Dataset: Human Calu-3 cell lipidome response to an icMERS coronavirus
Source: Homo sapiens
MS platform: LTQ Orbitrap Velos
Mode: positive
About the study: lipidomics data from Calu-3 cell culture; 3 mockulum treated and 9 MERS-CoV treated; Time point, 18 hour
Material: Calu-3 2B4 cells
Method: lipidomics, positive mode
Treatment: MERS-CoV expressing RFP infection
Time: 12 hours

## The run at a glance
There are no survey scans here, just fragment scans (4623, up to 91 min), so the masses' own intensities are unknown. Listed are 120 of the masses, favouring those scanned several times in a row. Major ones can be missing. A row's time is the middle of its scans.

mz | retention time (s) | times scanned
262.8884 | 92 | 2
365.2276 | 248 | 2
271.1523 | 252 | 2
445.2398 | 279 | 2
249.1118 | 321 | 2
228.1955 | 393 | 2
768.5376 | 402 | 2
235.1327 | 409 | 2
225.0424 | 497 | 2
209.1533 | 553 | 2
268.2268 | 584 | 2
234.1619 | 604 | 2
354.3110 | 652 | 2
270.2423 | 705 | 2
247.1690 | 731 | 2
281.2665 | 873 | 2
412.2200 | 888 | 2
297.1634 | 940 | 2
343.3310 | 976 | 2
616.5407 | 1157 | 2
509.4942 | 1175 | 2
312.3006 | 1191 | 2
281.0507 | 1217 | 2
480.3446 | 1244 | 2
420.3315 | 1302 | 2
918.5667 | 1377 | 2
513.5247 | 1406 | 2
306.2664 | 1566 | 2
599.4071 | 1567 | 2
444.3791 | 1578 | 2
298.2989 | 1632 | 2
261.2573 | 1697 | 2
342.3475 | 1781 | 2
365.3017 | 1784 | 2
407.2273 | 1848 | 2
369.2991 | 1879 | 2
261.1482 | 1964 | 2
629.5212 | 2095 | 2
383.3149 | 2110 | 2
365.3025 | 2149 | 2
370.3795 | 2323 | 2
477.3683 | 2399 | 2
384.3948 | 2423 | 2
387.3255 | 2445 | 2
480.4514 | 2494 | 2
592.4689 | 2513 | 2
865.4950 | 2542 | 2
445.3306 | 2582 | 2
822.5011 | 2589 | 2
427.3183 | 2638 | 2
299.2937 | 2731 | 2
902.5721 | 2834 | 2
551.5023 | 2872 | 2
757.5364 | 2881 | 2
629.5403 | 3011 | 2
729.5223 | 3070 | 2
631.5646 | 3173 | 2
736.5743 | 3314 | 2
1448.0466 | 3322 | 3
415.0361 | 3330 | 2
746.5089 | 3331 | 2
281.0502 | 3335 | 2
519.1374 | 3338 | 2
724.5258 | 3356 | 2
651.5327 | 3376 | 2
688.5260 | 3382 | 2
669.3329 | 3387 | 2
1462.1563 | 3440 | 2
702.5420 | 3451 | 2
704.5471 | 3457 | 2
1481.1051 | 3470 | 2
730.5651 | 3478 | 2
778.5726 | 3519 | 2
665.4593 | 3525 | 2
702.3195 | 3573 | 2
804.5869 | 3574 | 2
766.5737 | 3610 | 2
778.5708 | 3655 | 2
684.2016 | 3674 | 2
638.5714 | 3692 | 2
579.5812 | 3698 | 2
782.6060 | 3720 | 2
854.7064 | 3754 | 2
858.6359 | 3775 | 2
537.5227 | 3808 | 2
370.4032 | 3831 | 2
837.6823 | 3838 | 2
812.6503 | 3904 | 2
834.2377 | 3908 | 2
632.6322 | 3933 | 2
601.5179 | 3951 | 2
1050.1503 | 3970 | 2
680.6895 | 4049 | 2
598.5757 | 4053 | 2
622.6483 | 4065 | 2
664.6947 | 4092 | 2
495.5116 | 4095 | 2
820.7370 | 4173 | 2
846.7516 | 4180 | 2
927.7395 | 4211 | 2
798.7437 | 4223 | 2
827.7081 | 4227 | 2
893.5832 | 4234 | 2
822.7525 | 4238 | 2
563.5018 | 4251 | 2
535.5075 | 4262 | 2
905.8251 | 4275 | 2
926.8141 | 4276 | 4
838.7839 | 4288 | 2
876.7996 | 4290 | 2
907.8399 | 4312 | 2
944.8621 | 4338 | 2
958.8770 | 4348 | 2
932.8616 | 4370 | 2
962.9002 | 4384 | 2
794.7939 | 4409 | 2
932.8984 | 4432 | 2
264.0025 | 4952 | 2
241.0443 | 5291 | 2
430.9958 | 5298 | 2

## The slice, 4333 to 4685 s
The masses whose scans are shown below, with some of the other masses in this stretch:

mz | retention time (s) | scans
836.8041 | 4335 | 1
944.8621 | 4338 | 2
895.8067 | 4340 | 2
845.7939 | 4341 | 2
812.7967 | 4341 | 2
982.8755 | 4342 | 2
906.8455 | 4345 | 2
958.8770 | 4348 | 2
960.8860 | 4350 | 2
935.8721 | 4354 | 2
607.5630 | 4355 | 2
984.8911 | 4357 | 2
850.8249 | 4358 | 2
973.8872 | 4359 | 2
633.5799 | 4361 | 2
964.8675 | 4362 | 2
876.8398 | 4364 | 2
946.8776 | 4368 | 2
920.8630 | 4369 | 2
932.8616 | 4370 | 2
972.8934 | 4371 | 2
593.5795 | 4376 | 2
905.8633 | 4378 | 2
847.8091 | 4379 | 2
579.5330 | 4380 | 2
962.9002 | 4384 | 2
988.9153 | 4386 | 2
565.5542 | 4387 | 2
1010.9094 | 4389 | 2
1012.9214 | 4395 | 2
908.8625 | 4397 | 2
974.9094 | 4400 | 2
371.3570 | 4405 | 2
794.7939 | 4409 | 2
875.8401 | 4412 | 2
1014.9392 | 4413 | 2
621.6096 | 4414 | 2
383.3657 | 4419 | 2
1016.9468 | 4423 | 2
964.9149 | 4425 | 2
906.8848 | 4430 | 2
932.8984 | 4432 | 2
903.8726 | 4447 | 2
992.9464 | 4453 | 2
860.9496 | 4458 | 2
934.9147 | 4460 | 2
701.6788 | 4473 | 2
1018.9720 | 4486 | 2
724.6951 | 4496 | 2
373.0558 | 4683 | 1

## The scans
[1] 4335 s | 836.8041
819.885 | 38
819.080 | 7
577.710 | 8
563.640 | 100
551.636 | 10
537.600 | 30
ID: Composition C53H106NO5+; not identified further. A better scan would help confirm this.

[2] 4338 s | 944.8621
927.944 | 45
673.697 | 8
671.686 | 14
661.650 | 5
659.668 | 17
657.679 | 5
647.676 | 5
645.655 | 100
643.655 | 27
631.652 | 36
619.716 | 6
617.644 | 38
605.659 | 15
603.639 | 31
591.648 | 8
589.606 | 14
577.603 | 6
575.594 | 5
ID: Tentative composition C60H114NO6+. Estimated probability 0.80. Likely class: Glycerolipids.
Assigned peaks: 661.650 C44H85O3+; 659.668 C45H87O2+; 645.655 C44H85O2+; 605.659 C42H85O+

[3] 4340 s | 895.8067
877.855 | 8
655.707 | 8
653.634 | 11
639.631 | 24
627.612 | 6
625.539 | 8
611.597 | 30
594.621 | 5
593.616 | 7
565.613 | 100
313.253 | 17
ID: Composition C59H107O5+; not identified further. A better scan would help confirm this.

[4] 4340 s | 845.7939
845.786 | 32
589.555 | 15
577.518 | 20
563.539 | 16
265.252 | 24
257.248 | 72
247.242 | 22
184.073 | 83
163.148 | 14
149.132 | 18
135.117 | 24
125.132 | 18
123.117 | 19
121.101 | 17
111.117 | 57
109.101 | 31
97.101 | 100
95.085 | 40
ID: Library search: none. Formula: undetermined. By mass alone: 163.148 C12H19+, 149.132 C11H17+, 135.117 C10H15+, 125.132 C9H17+, 123.117 C9H15+, 121.101 C9H13+, 111.117 C8H15+, 109.101 C8H13+, 97.101 C7H13+, 95.085 C7H11+.

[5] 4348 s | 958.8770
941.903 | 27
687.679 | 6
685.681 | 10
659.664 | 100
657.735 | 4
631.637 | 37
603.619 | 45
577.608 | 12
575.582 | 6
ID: Tentative composition C61H116NO6+. A better scan would help confirm this.

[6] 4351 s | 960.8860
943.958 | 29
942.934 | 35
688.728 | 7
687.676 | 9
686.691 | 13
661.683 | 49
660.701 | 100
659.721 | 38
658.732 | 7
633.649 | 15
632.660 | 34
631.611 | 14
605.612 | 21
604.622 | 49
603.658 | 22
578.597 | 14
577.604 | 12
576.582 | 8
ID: Tentative composition C61H116NO6+. The selected precursor is its M+2 isotope peak.

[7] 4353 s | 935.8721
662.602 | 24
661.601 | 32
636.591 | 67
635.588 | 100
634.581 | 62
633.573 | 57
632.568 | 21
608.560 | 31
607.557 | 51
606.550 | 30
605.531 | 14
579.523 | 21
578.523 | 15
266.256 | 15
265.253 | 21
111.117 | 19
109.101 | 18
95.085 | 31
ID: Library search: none. Formula: undetermined. By mass alone: 111.117 C8H15+, 109.101 C8H13+, 95.085 C7H11+.

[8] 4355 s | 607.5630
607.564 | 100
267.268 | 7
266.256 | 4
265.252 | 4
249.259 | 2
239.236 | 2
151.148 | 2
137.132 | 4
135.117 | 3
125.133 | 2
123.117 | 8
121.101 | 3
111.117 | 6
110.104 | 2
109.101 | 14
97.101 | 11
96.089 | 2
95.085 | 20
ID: Tentative composition C39H75O4+. A better scan would help confirm this. Estimated probability 0.80.
Assigned peaks: 607.564 precursor; 267.268 C18H35O+; 265.252 C18H33O+; 249.259 C18H33+; 239.236 C16H31O+; 151.148 C11H19+; 137.132 C10H17+; 135.117 C10H15+; 125.133 C9H17+; 123.117 C9H15+; 121.101 C9H13+; 111.117 C8H15+; 109.101 C8H13+; 97.101 C7H13+; 95.085 C7H11+

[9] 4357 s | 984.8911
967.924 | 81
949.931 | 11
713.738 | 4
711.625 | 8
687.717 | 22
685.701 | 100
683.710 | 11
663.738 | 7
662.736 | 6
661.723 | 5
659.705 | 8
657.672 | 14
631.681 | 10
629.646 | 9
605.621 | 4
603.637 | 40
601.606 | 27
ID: Tentative composition C63H118NO6+. A better scan would help confirm this.

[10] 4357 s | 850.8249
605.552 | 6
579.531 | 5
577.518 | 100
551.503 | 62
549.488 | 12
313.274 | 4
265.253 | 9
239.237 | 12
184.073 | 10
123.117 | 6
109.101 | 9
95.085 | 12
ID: Tentative composition C54H108NO5+. A better scan would help confirm this. Much of the strong signal is not assigned to this ion.

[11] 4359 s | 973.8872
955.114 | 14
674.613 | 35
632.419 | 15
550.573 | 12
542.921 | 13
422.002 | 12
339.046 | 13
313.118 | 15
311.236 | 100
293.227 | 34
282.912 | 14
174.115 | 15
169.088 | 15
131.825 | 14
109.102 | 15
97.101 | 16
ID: Tentative composition C61H117N2O6+. This ion alone may not settle the call. Estimated probability 0.82.
Assigned peaks: 311.236 C22H31O+; 293.227 C22H29+; 174.115 C11H14N2+•; 169.088 C12H11N+•; 109.102 C8H13+; 97.101 C7H13+

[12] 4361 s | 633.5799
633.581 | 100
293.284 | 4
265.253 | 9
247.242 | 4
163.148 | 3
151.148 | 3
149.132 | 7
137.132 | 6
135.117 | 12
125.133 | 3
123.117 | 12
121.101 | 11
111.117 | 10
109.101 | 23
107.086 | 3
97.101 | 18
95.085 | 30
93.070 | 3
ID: Tentative composition C41H77O4+. Estimated probability 0.81.
Assigned peaks: 633.581 precursor; 293.284 C20H37O+; 265.253 C18H33O+; 247.242 C18H31+; 163.148 C12H19+; 151.148 C11H19+; 149.132 C11H17+; 137.132 C10H17+; 135.117 C10H15+; 125.133 C9H17+; 123.117 C9H15+; 121.101 C9H13+; 111.117 C8H15+; 109.101 C8H13+; 107.086 C8H11+; 97.101 C7H13+; 95.085 C7H11+; 93.070 C7H9+

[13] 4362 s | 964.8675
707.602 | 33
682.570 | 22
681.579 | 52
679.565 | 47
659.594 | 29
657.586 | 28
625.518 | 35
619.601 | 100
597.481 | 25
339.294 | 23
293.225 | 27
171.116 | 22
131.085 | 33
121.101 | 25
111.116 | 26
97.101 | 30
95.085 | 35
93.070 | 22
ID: Tentative composition C63H114NO5+. A better scan would help confirm this. Estimated probability 0.73.
Assigned peaks: 681.579 C45H77O4+; 679.565 C45H75O4+; 659.594 C43H79O4+; 625.518 C41H69O4+; 619.601 C41H79O3+; 293.225 C22H29+; 171.116 C13H15+; 131.085 C10H11+; 121.101 C9H13+; 111.116 C8H15+; 97.101 C7H13+; 95.085 C7H11+; 93.070 C7H9+

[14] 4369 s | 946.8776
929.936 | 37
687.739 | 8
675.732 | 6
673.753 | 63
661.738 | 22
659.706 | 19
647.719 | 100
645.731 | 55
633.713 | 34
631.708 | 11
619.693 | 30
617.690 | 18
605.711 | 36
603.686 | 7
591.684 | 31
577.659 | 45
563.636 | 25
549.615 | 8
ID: Tentative composition C60H116NO6+. A better scan would help confirm this.

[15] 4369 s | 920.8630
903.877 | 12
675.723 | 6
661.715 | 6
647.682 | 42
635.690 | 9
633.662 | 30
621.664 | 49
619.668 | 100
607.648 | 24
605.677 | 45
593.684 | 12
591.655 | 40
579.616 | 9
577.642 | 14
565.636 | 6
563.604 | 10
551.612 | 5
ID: Tentative composition C58H114NO6+.

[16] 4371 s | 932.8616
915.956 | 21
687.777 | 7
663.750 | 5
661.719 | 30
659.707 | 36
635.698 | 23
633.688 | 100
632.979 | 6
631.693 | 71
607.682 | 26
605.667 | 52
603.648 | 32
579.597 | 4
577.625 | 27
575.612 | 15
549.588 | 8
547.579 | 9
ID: Tentative composition C59H114NO6+.

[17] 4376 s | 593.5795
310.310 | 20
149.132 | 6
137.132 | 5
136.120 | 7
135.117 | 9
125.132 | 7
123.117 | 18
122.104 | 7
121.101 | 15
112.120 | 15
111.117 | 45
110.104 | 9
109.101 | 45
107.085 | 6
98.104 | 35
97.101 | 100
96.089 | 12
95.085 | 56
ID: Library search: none. Formula: undetermined. By mass alone: 149.132 C11H17+, 137.132 C10H17+, 135.117 C10H15+, 125.132 C9H17+, 123.117 C9H15+, 121.101 C9H13+, 111.117 C8H15+, 109.101 C8H13+, 107.085 C8H11+, 97.101 C7H13+, 95.085 C7H11+.

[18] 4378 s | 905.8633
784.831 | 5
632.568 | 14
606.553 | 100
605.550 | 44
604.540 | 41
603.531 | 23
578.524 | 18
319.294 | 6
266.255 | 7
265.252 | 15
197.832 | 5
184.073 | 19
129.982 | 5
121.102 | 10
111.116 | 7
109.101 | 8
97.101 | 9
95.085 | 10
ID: Tentative composition C57H113N2O5+. This ion alone may not settle the call. Estimated probability 0.56.
Assigned peaks: 605.550 C39H73O4+; 604.540 C39H72O4+•; 265.252 C18H33O+; 121.102 C9H13+; 111.116 C8H15+; 109.101 C8H13+; 97.101 C7H13+; 95.085 C7H11+

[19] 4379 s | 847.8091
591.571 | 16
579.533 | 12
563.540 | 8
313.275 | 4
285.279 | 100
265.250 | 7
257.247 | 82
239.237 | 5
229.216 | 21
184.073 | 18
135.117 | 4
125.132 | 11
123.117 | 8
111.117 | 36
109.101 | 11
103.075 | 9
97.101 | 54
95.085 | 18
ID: Tentative composition C55H107O5+.
Assigned peaks: 591.571 C39H75O3+; 579.533 C37H71O4+; 563.540 C37H71O3+; 285.279 C18H37O2+; 257.247 C16H33O2+; 239.237 C16H31O+; 229.216 C14H29O2+; 135.117 C10H15+; 125.132 C9H17+; 123.117 C9H15+; 111.117 C8H15+; 109.101 C8H13+; 103.075 C5H11O2+; 97.101 C7H13+; 95.085 C7H11+

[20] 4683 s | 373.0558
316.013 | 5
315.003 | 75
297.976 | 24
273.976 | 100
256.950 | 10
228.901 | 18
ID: Reads as inorganic or metal-containing ion. Estimated probability 0.80.

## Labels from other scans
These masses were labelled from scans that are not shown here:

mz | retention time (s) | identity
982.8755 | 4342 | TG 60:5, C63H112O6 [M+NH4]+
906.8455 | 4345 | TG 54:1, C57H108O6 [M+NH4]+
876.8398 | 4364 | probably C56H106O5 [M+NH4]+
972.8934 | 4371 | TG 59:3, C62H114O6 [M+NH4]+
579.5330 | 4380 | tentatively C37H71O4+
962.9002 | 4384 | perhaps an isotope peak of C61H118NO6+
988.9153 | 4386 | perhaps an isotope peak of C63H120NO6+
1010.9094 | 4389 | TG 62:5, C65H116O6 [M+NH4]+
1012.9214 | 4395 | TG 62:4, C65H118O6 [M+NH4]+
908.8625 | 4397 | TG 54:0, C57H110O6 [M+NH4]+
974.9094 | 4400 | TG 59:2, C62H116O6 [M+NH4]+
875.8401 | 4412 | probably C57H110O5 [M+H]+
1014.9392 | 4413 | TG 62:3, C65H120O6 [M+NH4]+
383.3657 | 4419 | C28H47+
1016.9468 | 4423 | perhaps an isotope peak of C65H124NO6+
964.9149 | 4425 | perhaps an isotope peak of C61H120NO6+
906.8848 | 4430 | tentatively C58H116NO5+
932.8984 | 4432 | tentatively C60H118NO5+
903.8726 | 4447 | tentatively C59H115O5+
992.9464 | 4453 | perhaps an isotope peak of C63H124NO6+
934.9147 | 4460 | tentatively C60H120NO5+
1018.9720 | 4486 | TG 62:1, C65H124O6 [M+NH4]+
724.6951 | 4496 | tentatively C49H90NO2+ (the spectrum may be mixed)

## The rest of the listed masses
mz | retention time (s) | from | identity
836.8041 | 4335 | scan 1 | probably C53H106NO5+
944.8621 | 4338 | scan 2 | tentatively C60H114NO6+
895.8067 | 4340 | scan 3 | probably C59H107O5+
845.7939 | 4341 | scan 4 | unknown
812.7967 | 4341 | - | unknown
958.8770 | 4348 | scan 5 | tentatively C61H116NO6+
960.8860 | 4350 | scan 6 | perhaps an isotope peak of C61H116NO6+
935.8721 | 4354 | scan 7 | unknown
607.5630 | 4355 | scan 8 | tentatively C39H75O4+
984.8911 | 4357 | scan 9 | tentatively C63H118NO6+
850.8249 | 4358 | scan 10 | tentatively C54H108NO5+ (the spectrum may be mixed)
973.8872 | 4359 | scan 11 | tentatively C61H117N2O6+
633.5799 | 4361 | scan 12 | tentatively C41H77O4+
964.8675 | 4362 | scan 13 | tentatively C63H114NO5+
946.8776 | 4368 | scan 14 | tentatively C60H116NO6+
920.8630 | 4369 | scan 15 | tentatively C58H114NO6+
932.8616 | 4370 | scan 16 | tentatively C59H114NO6+
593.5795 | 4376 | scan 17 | unknown
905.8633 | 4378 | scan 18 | tentatively C57H113N2O5+
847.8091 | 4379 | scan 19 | tentatively C55H107O5+
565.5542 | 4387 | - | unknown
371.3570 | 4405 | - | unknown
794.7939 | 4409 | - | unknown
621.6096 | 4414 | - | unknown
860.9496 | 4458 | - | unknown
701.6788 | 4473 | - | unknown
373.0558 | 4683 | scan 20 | probably an inorganic or metal-containing ion